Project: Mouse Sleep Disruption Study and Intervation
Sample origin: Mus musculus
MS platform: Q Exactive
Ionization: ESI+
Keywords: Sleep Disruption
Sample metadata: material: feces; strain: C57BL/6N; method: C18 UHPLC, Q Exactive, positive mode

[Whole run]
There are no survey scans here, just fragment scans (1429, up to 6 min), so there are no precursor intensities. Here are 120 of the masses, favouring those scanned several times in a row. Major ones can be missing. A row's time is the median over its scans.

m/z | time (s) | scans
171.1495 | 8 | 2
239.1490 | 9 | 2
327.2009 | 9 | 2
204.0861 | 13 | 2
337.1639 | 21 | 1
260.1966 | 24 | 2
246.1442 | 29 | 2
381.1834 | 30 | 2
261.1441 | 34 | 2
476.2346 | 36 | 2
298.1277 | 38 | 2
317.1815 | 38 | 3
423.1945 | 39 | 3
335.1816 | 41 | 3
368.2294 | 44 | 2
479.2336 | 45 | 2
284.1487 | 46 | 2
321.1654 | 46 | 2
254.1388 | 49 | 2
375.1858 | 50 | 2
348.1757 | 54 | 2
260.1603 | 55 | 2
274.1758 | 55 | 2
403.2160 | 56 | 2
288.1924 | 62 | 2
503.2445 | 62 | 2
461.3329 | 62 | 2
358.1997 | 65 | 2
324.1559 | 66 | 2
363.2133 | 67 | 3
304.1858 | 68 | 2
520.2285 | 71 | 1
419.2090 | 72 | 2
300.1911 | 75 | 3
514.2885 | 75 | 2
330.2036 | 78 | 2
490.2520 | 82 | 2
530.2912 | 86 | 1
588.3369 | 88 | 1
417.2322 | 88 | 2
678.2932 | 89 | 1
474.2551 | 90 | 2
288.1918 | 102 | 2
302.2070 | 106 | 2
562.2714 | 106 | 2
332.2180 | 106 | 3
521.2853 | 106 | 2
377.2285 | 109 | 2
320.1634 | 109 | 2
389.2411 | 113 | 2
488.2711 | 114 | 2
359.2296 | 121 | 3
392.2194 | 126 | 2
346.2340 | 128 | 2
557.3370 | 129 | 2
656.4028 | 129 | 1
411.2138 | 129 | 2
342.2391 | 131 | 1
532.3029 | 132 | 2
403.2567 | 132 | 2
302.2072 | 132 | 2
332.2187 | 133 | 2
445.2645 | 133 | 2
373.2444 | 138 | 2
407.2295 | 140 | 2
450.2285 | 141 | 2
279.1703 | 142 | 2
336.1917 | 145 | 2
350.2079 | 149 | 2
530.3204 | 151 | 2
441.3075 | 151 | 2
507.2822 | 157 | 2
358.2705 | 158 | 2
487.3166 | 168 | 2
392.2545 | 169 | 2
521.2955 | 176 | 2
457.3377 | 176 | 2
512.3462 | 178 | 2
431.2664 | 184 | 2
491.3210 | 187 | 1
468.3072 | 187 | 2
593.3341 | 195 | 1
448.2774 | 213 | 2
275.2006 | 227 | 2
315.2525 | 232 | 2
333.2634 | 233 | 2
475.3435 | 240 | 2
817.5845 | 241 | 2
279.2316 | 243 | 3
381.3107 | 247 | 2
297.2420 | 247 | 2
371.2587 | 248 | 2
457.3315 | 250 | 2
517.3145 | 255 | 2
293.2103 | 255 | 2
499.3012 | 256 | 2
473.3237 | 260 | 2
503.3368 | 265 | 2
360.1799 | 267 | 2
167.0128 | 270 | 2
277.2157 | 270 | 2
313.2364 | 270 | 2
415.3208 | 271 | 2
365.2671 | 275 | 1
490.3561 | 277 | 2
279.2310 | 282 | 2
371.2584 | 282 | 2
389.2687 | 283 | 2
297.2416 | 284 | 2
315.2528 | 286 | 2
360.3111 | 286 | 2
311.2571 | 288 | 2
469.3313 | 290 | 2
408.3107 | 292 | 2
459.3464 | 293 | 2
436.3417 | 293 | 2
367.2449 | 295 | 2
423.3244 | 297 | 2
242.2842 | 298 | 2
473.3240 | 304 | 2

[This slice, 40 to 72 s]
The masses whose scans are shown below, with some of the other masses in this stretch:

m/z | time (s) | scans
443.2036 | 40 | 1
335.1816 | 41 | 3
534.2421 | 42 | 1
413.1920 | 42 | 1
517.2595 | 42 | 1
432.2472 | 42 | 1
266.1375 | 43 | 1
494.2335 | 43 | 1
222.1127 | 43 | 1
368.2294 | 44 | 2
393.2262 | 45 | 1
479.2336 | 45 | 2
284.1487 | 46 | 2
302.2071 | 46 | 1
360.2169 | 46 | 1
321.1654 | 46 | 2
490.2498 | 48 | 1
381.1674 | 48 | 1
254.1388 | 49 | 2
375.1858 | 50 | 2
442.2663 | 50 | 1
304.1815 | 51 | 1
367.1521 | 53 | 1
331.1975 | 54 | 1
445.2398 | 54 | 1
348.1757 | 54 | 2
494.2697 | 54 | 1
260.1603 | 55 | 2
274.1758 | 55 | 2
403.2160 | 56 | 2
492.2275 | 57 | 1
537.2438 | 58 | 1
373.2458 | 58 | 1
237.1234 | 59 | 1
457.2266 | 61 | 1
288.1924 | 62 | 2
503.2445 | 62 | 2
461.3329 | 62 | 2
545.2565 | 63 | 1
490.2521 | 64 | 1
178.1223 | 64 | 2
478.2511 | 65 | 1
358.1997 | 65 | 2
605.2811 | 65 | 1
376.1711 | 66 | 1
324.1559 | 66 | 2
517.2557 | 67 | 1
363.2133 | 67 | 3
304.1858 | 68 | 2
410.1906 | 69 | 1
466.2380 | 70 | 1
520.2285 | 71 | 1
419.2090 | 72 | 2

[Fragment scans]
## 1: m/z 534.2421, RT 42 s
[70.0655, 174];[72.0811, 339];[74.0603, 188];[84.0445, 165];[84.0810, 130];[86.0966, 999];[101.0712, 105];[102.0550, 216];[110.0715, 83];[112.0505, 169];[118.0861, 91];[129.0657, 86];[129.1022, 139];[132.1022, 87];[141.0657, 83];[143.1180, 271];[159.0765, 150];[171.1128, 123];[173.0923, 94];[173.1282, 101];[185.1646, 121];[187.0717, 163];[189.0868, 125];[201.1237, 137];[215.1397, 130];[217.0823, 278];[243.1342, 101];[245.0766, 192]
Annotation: Best ion formula, uncertain: C21H36N5O11+.
Peak formulas, by exact mass: 245.0766 = C9H13N2O6+ | 243.1342 = C11H19N2O4+ | 217.0823 = C8H13N2O5+ | 215.1397 = C10H19N2O3+ | 201.1237 = C9H17N2O3+ | 189.0868 = C7H13N2O4+ | 187.0717 = C7H11N2O4+ | 185.1646 = C10H21N2O+ | 173.1282 = C8H17N2O2+ | 173.0923 = C7H13N2O3+ | 171.1128 = C8H15N2O2+ | 159.0765 = C6H11N2O3+ | 143.1180 = C7H15N2O+ | 141.0657 = C6H9N2O2+ | 132.1022 = C6H14NO2+ | 129.0657 = C5H9N2O2+ | 118.0861 = C5H12NO2+ | 112.0505 = C4H6N3O+ | 110.0715 = C5H8N3+ | 102.0550 = C4H8NO2+ | 101.0712 = C4H9N2O+ | 86.0966 = C5H12N+ | 84.0810 = C5H10N+ | 84.0445 = C4H6NO+ | 74.0603 = C3H8NO+ | 72.0811 = C4H10N+ | 70.0655 = C4H8N+

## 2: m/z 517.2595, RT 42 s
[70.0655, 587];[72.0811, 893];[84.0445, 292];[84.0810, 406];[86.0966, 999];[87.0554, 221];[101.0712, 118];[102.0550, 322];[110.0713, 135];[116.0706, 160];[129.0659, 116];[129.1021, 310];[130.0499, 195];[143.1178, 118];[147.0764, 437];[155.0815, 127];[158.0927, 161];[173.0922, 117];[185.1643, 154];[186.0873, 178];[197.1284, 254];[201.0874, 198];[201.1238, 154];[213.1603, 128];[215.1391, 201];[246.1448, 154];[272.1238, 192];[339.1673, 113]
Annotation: Best ion formula, uncertain: C21H37N6O9+. Another ion of the same compound would help confirm this.
Peak formulas, by exact mass: 339.1673 = C15H23N4O5+ | 272.1238 = C11H18N3O5+ | 246.1448 = C10H20N3O4+ | 215.1391 = C10H19N2O3+ | 213.1603 = C11H21N2O2+ | 201.1238 = C9H17N2O3+ | 197.1284 = C10H17N2O2+ | 186.0873 = C7H12N3O3+ | 185.1643 = C10H21N2O+ | 173.0922 = C7H13N2O3+ | 158.0927 = C6H12N3O2+ | 155.0815 = C7H11N2O2+ | 147.0764 = C5H11N2O3+ | 143.1178 = C7H15N2O+ | 130.0499 = C5H8NO3+ | 129.0659 = C5H9N2O2+ | 116.0706 = C5H10NO2+ | 110.0713 = C5H8N3+ | 102.0550 = C4H8NO2+ | 101.0712 = C4H9N2O+ | 87.0554 = C3H7N2O+ | 86.0966 = C5H12N+ | 84.0810 = C5H10N+ | 84.0445 = C4H6NO+ | 72.0811 = C4H10N+ | 70.0655 = C4H8N+

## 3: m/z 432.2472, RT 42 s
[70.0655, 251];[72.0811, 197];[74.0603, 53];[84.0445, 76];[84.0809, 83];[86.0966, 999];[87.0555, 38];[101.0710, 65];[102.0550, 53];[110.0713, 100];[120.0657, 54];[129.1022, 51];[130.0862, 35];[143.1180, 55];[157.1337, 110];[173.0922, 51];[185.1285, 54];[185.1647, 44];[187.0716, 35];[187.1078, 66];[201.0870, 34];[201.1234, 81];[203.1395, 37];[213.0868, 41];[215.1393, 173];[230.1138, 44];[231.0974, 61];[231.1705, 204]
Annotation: C18H34N5O7+; most likely C18H33N5O7 as [M+H]+. No structure assigned. This scan alone may not settle the call.
Structure candidates for C18H33N5O7 [M+H]+, most likely first: CC(C)CC(NC(=O)C(N)CCC(N)=O)C(=O)NC(C)C(=O)NC(C(=O)O)C(C)O (in silico) 0.10 | CCC(C)C(NC(=O)C(N)CCC(N)=O)C(=O)NC(C)C(=O)NC(C(=O)O)C(C)O (in silico) 0.03 | none of these 0.87
Peak formulas, by exact mass: 231.1705 = C11H23N2O3+ | 231.0974 = C9H15N2O5+ | 230.1138 = C9H16N3O4+ | 215.1393 = C10H19N2O3+ | 213.0868 = C9H13N2O4+ | 201.1234 = C9H17N2O3+ | 187.1078 = C8H15N2O3+ | 185.1647 = C10H21N2O+ | 185.1285 = C9H17N2O2+ | 173.0922 = C7H13N2O3+ | 157.1337 = C8H17N2O+ | 143.1180 = C7H15N2O+ | 110.0713 = C5H8N3+ | 102.0550 = C4H8NO2+ | 101.0710 = C4H9N2O+ | 86.0966 = C5H12N+ | 84.0809 = C5H10N+ | 84.0445 = C4H6NO+ | 74.0603 = C3H8NO+ | 72.0811 = C4H10N+ | 70.0655 = C4H8N+

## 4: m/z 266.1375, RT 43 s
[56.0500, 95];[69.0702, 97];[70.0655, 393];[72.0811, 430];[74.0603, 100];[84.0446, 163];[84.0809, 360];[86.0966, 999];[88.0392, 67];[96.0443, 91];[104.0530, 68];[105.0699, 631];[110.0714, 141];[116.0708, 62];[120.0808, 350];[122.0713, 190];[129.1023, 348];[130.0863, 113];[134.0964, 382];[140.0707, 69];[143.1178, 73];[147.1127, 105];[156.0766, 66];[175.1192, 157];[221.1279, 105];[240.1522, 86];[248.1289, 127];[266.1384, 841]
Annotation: Best ion formula, uncertain: C14H20NO4+. The call may need more than this one scan.
Peak formulas, by exact mass: 266.1384 = precursor | 248.1289 = C14H18NO3+ (H2O lost) | 140.0707 = C7H10NO2+ | 134.0964 = C9H12N+ | 130.0863 = C6H12NO2+ | 116.0708 = C5H10NO2+ | 105.0699 = C8H9+ | 96.0443 = C5H6NO+ | 88.0392 = C3H6NO2+ | 86.0966 = C5H12N+ | 84.0809 = C5H10N+ | 84.0446 = C4H6NO+ | 74.0603 = C3H8NO+ | 72.0811 = C4H10N+ | 70.0655 = C4H8N+ | 69.0702 = C5H9+ | 56.0500 = C3H6N+

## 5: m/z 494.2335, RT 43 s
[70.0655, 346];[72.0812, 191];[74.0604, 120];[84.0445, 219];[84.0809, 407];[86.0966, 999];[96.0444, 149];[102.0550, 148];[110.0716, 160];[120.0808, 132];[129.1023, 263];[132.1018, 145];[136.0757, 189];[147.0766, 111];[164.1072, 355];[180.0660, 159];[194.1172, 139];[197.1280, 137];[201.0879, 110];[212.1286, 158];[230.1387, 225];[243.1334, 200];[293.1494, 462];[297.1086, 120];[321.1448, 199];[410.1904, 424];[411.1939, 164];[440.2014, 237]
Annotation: Losses from the precursor: 3 H2O to 440.2014. Small ions: 147.0766 C5H11N2O3+, 102.0550 C4H8NO2+, 86.0966 C5H12N+, 84.0809 C5H10N+, 84.0445 C4H6NO+, 74.0604 C3H8NO+, 72.0812 C4H10N+, 70.0655 C4H8N+.

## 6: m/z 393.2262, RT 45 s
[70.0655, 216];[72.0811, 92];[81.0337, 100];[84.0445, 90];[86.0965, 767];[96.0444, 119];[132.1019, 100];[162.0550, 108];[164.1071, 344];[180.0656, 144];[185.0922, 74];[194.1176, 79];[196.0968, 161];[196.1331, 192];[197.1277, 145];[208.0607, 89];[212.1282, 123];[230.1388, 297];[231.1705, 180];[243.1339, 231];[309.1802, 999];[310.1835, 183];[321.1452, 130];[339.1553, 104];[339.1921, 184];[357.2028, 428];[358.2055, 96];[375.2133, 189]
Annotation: Small ions: 86.0965 C5H12N+, 84.0445 C4H6NO+, 81.0337 C5H5O+, 72.0811 C4H10N+, 70.0655 C4H8N+.

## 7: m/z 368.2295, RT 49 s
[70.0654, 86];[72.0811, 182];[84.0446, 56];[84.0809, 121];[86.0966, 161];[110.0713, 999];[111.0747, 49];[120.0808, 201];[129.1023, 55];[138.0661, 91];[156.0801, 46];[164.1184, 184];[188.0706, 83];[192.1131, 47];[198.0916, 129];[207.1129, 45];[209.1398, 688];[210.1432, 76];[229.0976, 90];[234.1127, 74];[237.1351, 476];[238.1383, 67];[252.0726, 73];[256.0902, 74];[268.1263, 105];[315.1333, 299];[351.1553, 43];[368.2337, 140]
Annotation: C17H30N5O4+; most likely C17H29N5O4 as [M+H]+. No structure assigned.
Structure candidates for C17H29N5O4 [M+H]+, most likely first: CCC(C)C(NC(=O)C(NC(=O)C(N)Cc1cnc[nH]1)C(C)C)C(=O)O 0.17 | CC(C)CC(NC(=O)C(NC(=O)C(N)Cc1cnc[nH]1)C(C)C)C(=O)O 0.06 | none of these 0.77
Peak formulas, by exact mass: 368.2337 = precursor | 237.1351 = C11H17N4O2+ | 234.1127 = C13H16NO3+ | 209.1398 = C10H17N4O+ | 207.1129 = C11H15N2O2+ | 198.0916 = C13H12NO+ | 192.1131 = C10H14N3O+ | 188.0706 = C11H10NO2+ | 164.1184 = C9H14N3+ | 156.0801 = C11H10N+ | 138.0661 = C6H8N3O+ | 110.0713 = C5H8N3+ | 86.0966 = C5H12N+ | 84.0809 = C5H10N+ | 84.0446 = C4H6NO+ | 72.0811 = C4H10N+ | 70.0654 = C4H8N+

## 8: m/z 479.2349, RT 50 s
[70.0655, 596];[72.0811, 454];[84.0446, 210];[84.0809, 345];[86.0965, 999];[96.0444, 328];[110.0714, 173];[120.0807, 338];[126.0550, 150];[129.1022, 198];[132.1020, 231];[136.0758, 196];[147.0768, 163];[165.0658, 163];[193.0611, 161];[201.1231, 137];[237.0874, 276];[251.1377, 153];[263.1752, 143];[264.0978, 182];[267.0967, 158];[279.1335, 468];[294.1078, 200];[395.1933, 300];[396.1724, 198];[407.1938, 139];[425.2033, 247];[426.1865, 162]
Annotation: Best ion formula, uncertain: C19H35N4O10+. Another ion of the same compound would help confirm this.
Peak formulas, by exact mass: 426.1865 = C19H28N3O8+ (2 H2O + NH3 lost) | 425.2033 = C19H29N4O7+ (3 H2O lost) | 263.1752 = C15H23N2O2+ | 251.1377 = C13H19N2O3+ | 237.0874 = C11H13N2O4+ | 201.1231 = C9H17N2O3+ | 193.0611 = C9H9N2O3+ | 165.0658 = C8H9N2O2+ | 147.0768 = C5H11N2O3+ | 136.0758 = C8H10NO+ | 132.1020 = C6H14NO2+ | 126.0550 = C6H8NO2+ | 110.0714 = C5H8N3+ | 96.0444 = C5H6NO+ | 86.0965 = C5H12N+ | 84.0809 = C5H10N+ | 84.0446 = C4H6NO+ | 72.0811 = C4H10N+ | 70.0655 = C4H8N+

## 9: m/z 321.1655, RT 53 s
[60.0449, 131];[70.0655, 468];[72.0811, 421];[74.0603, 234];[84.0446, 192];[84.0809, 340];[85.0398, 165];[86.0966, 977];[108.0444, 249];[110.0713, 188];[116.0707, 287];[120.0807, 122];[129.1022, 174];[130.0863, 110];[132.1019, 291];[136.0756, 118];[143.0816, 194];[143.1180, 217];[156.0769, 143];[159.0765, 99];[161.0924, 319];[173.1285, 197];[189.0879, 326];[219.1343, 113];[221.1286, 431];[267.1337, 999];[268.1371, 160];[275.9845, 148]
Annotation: C13H25N2O7+; most likely C13H24N2O7 as [M+H]+. No structure assigned. This scan alone may not settle the call.
Peak formulas, by exact mass: 267.1337 = C13H19N2O4+ (3 H2O lost) | 221.1286 = C12H17N2O2+ | 219.1343 = C9H19N2O4+ | 189.0879 = C7H13N2O4+ | 173.1285 = C8H17N2O2+ | 161.0924 = C6H13N2O3+ | 159.0765 = C6H11N2O3+ | 143.1180 = C7H15N2O+ | 143.0816 = C6H11N2O2+ | 136.0756 = C8H10NO+ | 132.1019 = C6H14NO2+ | 130.0863 = C6H12NO2+ | 116.0707 = C5H10NO2+ | 108.0444 = C6H6NO+ | 86.0966 = C5H12N+ | 85.0398 = C3H5N2O+ | 84.0809 = C5H10N+ | 84.0446 = C4H6NO+ | 74.0603 = C3H8NO+ | 72.0811 = C4H10N+ | 70.0655 = C4H8N+ | 60.0449 = C2H6NO+

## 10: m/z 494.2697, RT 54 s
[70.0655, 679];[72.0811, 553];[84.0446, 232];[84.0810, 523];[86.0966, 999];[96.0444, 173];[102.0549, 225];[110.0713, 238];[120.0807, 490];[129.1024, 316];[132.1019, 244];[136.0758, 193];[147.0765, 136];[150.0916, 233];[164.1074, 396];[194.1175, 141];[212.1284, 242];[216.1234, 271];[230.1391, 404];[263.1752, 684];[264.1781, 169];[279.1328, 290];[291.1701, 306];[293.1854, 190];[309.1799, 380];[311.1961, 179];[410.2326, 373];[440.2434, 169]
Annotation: Ranked ion formulas (unconfirmed): C21H40N3O10+, score 0.08. Small ions: 164.1074 C10H14NO+, 150.0916 C9H12NO+, 147.0765 C5H11N2O3+, 110.0713 C5H8N3+, 102.0549 C4H8NO2+, 86.0966 C5H12N+, 84.0810 C5H10N+, 84.0446 C4H6NO+, 72.0811 C4H10N+, 70.0655 C4H8N+.

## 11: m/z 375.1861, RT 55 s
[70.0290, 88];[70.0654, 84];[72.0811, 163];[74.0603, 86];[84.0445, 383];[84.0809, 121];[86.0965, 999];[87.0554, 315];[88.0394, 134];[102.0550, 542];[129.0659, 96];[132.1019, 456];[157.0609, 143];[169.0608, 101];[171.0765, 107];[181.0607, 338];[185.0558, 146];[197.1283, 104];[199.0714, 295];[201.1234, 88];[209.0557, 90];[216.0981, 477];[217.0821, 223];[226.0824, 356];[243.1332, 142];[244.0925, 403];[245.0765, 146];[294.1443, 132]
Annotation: C15H27N4O7+; most likely C15H26N4O7 as [M+H]+. No structure assigned.
Structure candidates for C15H26N4O7 [M+H]+, most likely first: Asn-Glu-Ile, CCC(C)C(NC(=O)C(CCC(=O)O)NC(=O)C(N)CC(N)=O)C(=O)O 0.09 | Asn-Glu-Leu, CC(C)CC(NC(=O)C(CCC(=O)O)NC(=O)C(N)CC(N)=O)C(=O)O 0.06 | none of these 0.85
Peak formulas, by exact mass: 294.1443 = C14H20N3O4+ | 245.0765 = C9H13N2O6+ | 244.0925 = C9H14N3O5+ | 243.1332 = C11H19N2O4+ | 226.0824 = C9H12N3O4+ | 217.0821 = C8H13N2O5+ | 216.0981 = C8H14N3O4+ | 201.1234 = C9H17N2O3+ | 199.0714 = C8H11N2O4+ | 197.1283 = C10H17N2O2+ | 185.0558 = C7H9N2O4+ | 181.0607 = C8H9N2O3+ | 171.0765 = C7H11N2O3+ | 169.0608 = C7H9N2O3+ | 157.0609 = C6H9N2O3+ | 132.1019 = C6H14NO2+ | 129.0659 = C5H9N2O2+ | 102.0550 = C4H8NO2+ | 88.0394 = C3H6NO2+ | 87.0554 = C3H7N2O+ | 86.0965 = C5H12N+ | 84.0809 = C5H10N+ | 84.0445 = C4H6NO+ | 74.0603 = C3H8NO+ | 72.0811 = C4H10N+ | 70.0654 = C4H8N+ | 70.0290 = C3H4NO+

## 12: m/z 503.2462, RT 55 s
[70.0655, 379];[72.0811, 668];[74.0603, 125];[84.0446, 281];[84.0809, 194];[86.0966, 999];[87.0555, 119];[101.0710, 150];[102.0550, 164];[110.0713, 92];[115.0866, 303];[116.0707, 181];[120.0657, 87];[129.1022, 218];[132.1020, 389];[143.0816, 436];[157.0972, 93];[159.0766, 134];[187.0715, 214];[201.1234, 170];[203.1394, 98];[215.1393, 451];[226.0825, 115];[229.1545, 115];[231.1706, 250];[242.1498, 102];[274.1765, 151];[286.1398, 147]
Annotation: C20H35N6O9+; most likely C20H34N6O9 as [M+H]+. No structure assigned. This scan alone may not settle the call.
Peak formulas, by exact mass: 286.1398 = C12H20N3O5+ | 274.1765 = C12H24N3O4+ | 242.1498 = C11H20N3O3+ | 231.1706 = C11H23N2O3+ | 229.1545 = C11H21N2O3+ | 226.0825 = C9H12N3O4+ | 215.1393 = C10H19N2O3+ | 203.1394 = C9H19N2O3+ | 201.1234 = C9H17N2O3+ | 187.0715 = C7H11N2O4+ | 159.0766 = C6H11N2O3+ | 157.0972 = C7H13N2O2+ | 143.0816 = C6H11N2O2+ | 132.1020 = C6H14NO2+ | 116.0707 = C5H10NO2+ | 115.0866 = C5H11N2O+ | 110.0713 = C5H8N3+ | 102.0550 = C4H8NO2+ | 101.0710 = C4H9N2O+ | 87.0555 = C3H7N2O+ | 86.0966 = C5H12N+ | 84.0809 = C5H10N+ | 84.0446 = C4H6NO+ | 74.0603 = C3H8NO+ | 72.0811 = C4H10N+ | 70.0655 = C4H8N+

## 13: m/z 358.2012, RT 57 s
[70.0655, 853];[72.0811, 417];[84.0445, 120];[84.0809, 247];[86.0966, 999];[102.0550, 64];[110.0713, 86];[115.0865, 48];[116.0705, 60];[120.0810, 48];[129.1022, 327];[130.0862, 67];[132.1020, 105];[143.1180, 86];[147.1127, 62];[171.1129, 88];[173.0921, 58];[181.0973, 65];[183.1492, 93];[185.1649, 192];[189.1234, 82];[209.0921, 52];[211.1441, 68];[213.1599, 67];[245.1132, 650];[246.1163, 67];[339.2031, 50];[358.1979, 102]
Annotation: Small ions: 147.1127 C6H15N2O2+, 116.0705 C5H10NO2+, 102.0550 C4H8NO2+, 86.0966 C5H12N+, 84.0809 C5H10N+, 84.0445 C4H6NO+, 72.0811 C4H10N+, 70.0655 C4H8N+.

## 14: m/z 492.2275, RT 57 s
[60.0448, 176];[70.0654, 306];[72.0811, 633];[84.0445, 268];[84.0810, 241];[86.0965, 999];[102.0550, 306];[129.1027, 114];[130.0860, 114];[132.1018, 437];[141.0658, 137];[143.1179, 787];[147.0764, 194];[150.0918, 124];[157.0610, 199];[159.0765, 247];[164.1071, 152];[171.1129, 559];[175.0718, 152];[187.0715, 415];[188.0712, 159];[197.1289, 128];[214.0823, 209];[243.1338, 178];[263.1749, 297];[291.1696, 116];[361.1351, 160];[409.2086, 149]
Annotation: Small ions: 159.0765 C6H11N2O3+, 157.0610 C6H9N2O3+, 150.0918 C9H12NO+, 147.0764 C5H11N2O3+, 141.0658 C6H9N2O2+, 102.0550 C4H8NO2+, 86.0965 C5H12N+, 84.0810 C5H10N+, 84.0445 C4H6NO+, 72.0811 C4H10N+, 70.0654 C4H8N+, 60.0448 C2H6NO+.

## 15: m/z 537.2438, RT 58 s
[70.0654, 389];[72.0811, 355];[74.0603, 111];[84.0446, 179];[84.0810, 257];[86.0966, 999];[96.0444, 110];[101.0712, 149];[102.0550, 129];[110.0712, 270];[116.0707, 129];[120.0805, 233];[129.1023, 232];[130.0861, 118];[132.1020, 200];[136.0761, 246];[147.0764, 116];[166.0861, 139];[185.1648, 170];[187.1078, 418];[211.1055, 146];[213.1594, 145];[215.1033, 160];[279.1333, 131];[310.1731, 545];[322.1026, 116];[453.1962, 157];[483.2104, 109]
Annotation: Losses from the precursor: 3 H2O to 483.2104. Small ions: 147.0764 C5H11N2O3+, 136.0761 C8H10NO+, 116.0707 C5H10NO2+, 110.0712 C5H8N3+, 102.0550 C4H8NO2+, 101.0712 C4H9N2O+, 86.0966 C5H12N+, 84.0810 C5H10N+, 84.0446 C4H6NO+, 74.0603 C3H8NO+, 72.0811 C4H10N+, 70.0654 C4H8N+.

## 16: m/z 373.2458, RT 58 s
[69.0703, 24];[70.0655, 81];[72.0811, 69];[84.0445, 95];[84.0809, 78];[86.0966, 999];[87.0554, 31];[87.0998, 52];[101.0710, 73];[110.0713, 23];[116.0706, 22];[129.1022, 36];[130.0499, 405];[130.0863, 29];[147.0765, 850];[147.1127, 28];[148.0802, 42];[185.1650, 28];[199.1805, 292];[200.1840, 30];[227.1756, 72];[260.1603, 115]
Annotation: Tentatively Ile-Ile-Gln, CCC(C)C(N)C(=O)NC(C(=O)NC(CCC(N)=O)C(=O)O)C(C)CC or a related isomer (C17H32N4O5, [M+H]+).
Structure candidates for C17H32N4O5 [M+H]+, most likely first: Ile-Ile-Gln, CCC(C)C(N)C(=O)NC(C(=O)NC(CCC(N)=O)C(=O)O)C(C)CC 0.12 | Ile-Leu-Gln, CCC(C)C(N)C(=O)NC(CC(C)C)C(=O)NC(CCC(N)=O)C(=O)O 0.04 | Leu-Leu-Gln, CC(C)CC(N)C(=O)NC(CC(C)C)C(=O)NC(CCC(N)=O)C(=O)O 0.03 | none of these 0.81
Peak formulas, by exact mass: 260.1603 = C11H22N3O4+ | 227.1756 = C12H23N2O2+ | 199.1805 = C11H23N2O+ | 147.0765 = C5H11N2O3+ | 130.0499 = C5H8NO3+ | 101.0710 = C4H9N2O+ | 86.0966 = C5H12N+ | 84.0809 = C5H10N+ | 84.0445 = C4H6NO+ | 72.0811 = C4H10N+ | 70.0655 = C4H8N+

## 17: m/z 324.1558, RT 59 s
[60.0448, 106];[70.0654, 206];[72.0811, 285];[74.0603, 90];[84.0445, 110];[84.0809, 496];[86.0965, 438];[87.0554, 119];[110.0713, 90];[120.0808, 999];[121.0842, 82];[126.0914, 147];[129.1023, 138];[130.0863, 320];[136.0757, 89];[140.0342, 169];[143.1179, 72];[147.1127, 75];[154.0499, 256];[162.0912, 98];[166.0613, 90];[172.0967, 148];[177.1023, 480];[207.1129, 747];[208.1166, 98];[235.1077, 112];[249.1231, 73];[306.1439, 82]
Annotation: C15H22N3O5+; most likely C15H21N3O5 as [M+H]+. No structure assigned.
Structure candidates for C15H21N3O5 [M+H]+, most likely first: Gly-Phe-Thr, CC(O)C(NC(=O)C(Cc1ccccc1)NC(=O)CN)C(=O)O 0.23 | none of these 0.77
Peak formulas, by exact mass: 306.1439 = C15H20N3O4+ (H2O lost) | 249.1231 = C13H17N2O3+ (C2H5NO2 lost) | 235.1077 = C12H15N2O3+ (C3H7NO2 lost) | 207.1129 = C11H15N2O2+ | 177.1023 = C10H13N2O+ | 172.0967 = C8H14NO3+ | 166.0613 = C7H8N3O2+ | 162.0912 = C10H12NO+ | 154.0499 = C7H8NO3+ | 147.1127 = C6H15N2O2+ | 143.1179 = C7H15N2O+ | 140.0342 = C6H6NO3+ | 136.0757 = C8H10NO+ | 130.0863 = C6H12NO2+ | 126.0914 = C7H12NO+ | 110.0713 = C5H8N3+ | 87.0554 = C3H7N2O+ | 86.0965 = C5H12N+ | 84.0809 = C5H10N+ | 84.0445 = C4H6NO+ | 74.0603 = C3H8NO+ | 72.0811 = C4H10N+ | 70.0654 = C4H8N+ | 60.0448 = C2H6NO+

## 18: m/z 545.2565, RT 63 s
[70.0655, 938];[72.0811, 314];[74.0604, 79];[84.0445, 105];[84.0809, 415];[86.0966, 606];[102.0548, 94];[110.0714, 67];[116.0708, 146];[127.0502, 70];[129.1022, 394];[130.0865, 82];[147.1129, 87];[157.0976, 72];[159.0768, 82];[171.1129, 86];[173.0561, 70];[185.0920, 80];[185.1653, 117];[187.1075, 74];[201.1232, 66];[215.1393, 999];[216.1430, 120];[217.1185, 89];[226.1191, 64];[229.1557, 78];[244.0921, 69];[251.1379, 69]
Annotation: Ranked ion formulas (unconfirmed): C21H41N2O14+, score 0.11. Small ions: 147.1129 C6H15N2O2+, 130.0865 C6H12NO2+, 127.0502 C5H7N2O2+, 116.0708 C5H10NO2+, 102.0548 C4H8NO2+, 86.0966 C5H12N+, 84.0809 C5H10N+, 84.0445 C4H6NO+, 74.0604 C3H8NO+, 72.0811 C4H10N+, 70.0655 C4H8N+.

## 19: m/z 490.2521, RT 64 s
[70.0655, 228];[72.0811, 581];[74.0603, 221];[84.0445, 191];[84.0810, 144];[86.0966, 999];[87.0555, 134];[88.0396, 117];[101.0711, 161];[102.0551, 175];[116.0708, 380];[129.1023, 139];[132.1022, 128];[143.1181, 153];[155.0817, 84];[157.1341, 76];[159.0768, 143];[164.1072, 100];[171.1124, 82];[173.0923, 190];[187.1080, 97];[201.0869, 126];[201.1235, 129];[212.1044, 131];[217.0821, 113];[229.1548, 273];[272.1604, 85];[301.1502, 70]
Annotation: C20H36N5O9+; most likely C20H35N5O9 as [M+H]+. No structure assigned. This scan alone may not settle the call.
Peak formulas, by exact mass: 272.1604 = C12H22N3O4+ | 229.1548 = C11H21N2O3+ | 217.0821 = C8H13N2O5+ | 201.1235 = C9H17N2O3+ | 201.0869 = C8H13N2O4+ | 187.1080 = C8H15N2O3+ | 173.0923 = C7H13N2O3+ | 171.1124 = C8H15N2O2+ | 164.1072 = C10H14NO+ | 159.0768 = C6H11N2O3+ | 157.1341 = C8H17N2O+ | 155.0817 = C7H11N2O2+ | 143.1181 = C7H15N2O+ | 132.1022 = C6H14NO2+ | 116.0708 = C5H10NO2+ | 102.0551 = C4H8NO2+ | 101.0711 = C4H9N2O+ | 88.0396 = C3H6NO2+ | 87.0555 = C3H7N2O+ | 86.0966 = C5H12N+ | 84.0810 = C5H10N+ | 84.0445 = C4H6NO+ | 74.0603 = C3H8NO+ | 72.0811 = C4H10N+ | 70.0655 = C4H8N+

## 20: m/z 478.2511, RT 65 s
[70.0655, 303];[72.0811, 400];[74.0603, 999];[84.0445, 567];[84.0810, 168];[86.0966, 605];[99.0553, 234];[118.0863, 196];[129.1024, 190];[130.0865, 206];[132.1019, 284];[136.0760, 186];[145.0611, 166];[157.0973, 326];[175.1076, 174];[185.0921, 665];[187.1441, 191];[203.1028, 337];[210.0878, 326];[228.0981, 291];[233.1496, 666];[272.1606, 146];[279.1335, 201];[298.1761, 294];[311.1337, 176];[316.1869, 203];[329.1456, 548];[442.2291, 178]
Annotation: C19H36N5O9+; most likely C19H35N5O9 as [M+H]+. No structure assigned. Class: Carboxylic acids and derivatives.
Peak formulas, by exact mass: 442.2291 = C19H32N5O7+ (2 H2O lost) | 329.1456 = C13H21N4O6+ | 316.1869 = C14H26N3O5+ | 311.1337 = C12H23O9+ | 298.1761 = C14H24N3O4+ | 272.1606 = C12H22N3O4+ | 233.1496 = C10H21N2O4+ | 228.0981 = C9H14N3O4+ | 210.0878 = C9H12N3O3+ | 203.1028 = C8H15N2O4+ | 187.1441 = C9H19N2O2+ | 185.0921 = C8H13N2O3+ | 175.1076 = C7H15N2O3+ | 157.0973 = C7H13N2O2+ | 145.0611 = C5H9N2O3+ | 136.0760 = C8H10NO+ | 132.1019 = C6H14NO2+ | 130.0865 = C6H12NO2+ | 118.0863 = C5H12NO2+ | 99.0553 = C4H7N2O+ | 86.0966 = C5H12N+ | 84.0810 = C5H10N+ | 84.0445 = C4H6NO+ | 74.0603 = C3H8NO+ | 72.0811 = C4H10N+ | 70.0655 = C4H8N+

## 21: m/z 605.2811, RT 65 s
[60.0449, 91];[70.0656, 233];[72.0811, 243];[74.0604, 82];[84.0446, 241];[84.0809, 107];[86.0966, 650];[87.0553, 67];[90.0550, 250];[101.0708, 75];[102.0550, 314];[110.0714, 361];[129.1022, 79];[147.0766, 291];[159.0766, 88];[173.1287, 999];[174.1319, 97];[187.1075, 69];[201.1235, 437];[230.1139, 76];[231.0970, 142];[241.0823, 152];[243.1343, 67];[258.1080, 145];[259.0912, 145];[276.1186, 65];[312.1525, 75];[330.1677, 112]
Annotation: C24H41N6O12+; most likely C24H40N6O12 as [M+H]+. No structure assigned. Class: Polypeptides.
Peak formulas, by exact mass: 312.1525 = C9H22N5O7+ | 276.1186 = C10H18N3O6+ | 258.1080 = C10H16N3O5+ | 231.0970 = C9H15N2O5+ | 230.1139 = C9H16N3O4+ | 201.1235 = C9H17N2O3+ | 187.1075 = C8H15N2O3+ | 173.1287 = C8H17N2O2+ | 159.0766 = C6H11N2O3+ | 147.0766 = C5H11N2O3+ | 110.0714 = C5H8N3+ | 102.0550 = C4H8NO2+ | 101.0708 = C4H9N2O+ | 90.0550 = C3H8NO2+ | 87.0553 = C3H7N2O+ | 86.0966 = C5H12N+ | 84.0809 = C5H10N+ | 84.0446 = C4H6NO+ | 74.0604 = C3H8NO+ | 72.0811 = C4H10N+ | 70.0656 = C4H8N+ | 60.0449 = C2H6NO+

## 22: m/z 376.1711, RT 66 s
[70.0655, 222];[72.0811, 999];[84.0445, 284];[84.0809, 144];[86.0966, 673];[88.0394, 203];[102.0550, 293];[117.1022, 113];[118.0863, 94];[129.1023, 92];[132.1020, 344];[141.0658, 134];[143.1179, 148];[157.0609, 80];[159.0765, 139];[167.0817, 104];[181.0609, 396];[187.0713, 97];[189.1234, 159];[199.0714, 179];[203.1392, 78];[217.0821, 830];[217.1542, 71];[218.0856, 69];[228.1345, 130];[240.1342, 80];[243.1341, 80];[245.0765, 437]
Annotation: C15H26N3O8+; most likely C15H25N3O8 as [M+H]+. No structure assigned.
Peak formulas, by exact mass: 245.0765 = C9H13N2O6+ | 243.1341 = C11H19N2O4+ | 240.1342 = C11H18N3O3+ | 228.1345 = C10H18N3O3+ | 217.1542 = C10H21N2O3+ | 217.0821 = C8H13N2O5+ | 203.1392 = C9H19N2O3+ | 199.0714 = C8H11N2O4+ | 189.1234 = C8H17N2O3+ | 187.0713 = C7H11N2O4+ | 181.0609 = C8H9N2O3+ | 167.0817 = C8H11N2O2+ | 159.0765 = C6H11N2O3+ | 157.0609 = C6H9N2O3+ | 143.1179 = C7H15N2O+ | 141.0658 = C6H9N2O2+ | 132.1020 = C6H14NO2+ | 118.0863 = C5H12NO2+ | 117.1022 = C5H13N2O+ | 102.0550 = C4H8NO2+ | 88.0394 = C3H6NO2+ | 86.0966 = C5H12N+ | 84.0809 = C5H10N+ | 84.0445 = C4H6NO+ | 72.0811 = C4H10N+ | 70.0655 = C4H8N+

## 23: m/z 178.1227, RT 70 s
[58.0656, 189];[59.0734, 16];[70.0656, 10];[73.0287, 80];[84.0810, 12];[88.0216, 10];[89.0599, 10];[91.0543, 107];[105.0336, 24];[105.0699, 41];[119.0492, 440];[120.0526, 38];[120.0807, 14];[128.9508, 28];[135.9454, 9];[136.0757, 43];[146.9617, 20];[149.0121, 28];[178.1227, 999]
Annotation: [M]+ of C11H16NO, probably trimethyl(phenacyl)azanium, C[N+](C)(C)CC(=O)c1ccccc1.
Structure candidates for C11H16NO [M]+, most likely first: trimethyl(phenacyl)azanium, C[N+](C)(C)CC(=O)c1ccccc1 0.75 | none of these 0.25
Peak formulas, by exact mass: 178.1227 = precursor | 136.0757 = C8H10NO+ (C3H6 lost) | 119.0492 = C8H7O+ (C3H9N lost) | 105.0699 = C8H9+ (C3H7NO lost) | 105.0336 = C7H5O+ benzoyl | 91.0543 = C7H7+ (C4H9NO lost) | 58.0656 = C3H8N+ dimethyliminium

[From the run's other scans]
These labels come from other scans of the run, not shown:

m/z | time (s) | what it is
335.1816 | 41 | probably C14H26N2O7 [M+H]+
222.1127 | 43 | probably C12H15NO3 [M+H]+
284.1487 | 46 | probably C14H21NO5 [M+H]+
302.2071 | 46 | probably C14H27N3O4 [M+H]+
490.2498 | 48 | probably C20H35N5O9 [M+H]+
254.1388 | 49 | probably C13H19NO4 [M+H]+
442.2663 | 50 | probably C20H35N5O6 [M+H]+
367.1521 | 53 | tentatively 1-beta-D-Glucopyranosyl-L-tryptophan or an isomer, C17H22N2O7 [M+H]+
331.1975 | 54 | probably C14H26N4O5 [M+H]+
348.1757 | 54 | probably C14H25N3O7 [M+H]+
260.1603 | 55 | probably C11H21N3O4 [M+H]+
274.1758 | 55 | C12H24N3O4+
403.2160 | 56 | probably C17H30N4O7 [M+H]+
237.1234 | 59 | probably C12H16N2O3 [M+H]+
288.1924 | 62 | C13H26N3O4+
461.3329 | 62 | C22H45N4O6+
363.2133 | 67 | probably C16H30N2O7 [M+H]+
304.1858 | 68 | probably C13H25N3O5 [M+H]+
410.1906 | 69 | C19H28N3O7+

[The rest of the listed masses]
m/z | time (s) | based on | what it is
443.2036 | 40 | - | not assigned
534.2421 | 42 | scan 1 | tentatively C21H36N5O11+
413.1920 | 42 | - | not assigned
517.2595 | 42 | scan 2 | tentatively C21H37N6O9+
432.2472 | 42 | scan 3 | probably C18H33N5O7 [M+H]+
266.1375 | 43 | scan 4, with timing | probably [M+H-H2O]+ of the molecule that gives 284.1487 (C14H21NO5)
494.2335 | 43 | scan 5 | not assigned
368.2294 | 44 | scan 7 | probably C17H29N5O4 [M+H]+
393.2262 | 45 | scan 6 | not assigned
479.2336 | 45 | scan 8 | tentatively C19H35N4O10+
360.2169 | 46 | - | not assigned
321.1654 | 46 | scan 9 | probably C13H24N2O7 [M+H]+
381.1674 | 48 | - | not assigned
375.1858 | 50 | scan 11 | probably C15H26N4O7 [M+H]+
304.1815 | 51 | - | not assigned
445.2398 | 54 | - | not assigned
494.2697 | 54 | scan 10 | not assigned
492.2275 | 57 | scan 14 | not assigned
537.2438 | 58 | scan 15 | not assigned
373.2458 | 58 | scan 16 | tentatively Ile-Ile-Gln or an isomer, C17H32N4O5 [M+H]+
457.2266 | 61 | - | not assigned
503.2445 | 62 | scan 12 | probably C20H34N6O9 [M+H]+
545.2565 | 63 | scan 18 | not assigned
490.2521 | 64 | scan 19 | probably C20H35N5O9 [M+H]+
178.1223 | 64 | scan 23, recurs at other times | likely trimethyl(phenacyl)azanium, C11H16NO [M]+ (perhaps background, or a peak's tail)
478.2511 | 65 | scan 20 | probably C19H35N5O9 [M+H]+
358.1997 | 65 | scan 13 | not assigned
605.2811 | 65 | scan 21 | probably C24H40N6O12 [M+H]+
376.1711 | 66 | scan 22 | probably C15H25N3O8 [M+H]+
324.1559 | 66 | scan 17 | probably C15H21N3O5 [M+H]+
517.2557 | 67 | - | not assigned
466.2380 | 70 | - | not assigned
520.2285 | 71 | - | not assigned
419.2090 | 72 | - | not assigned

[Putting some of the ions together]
- At 46 s, 2 masses probably come from one molecule, C14H21NO5: 284.1487 [M+H]+ and 266.1375 [M+H-H2O]+.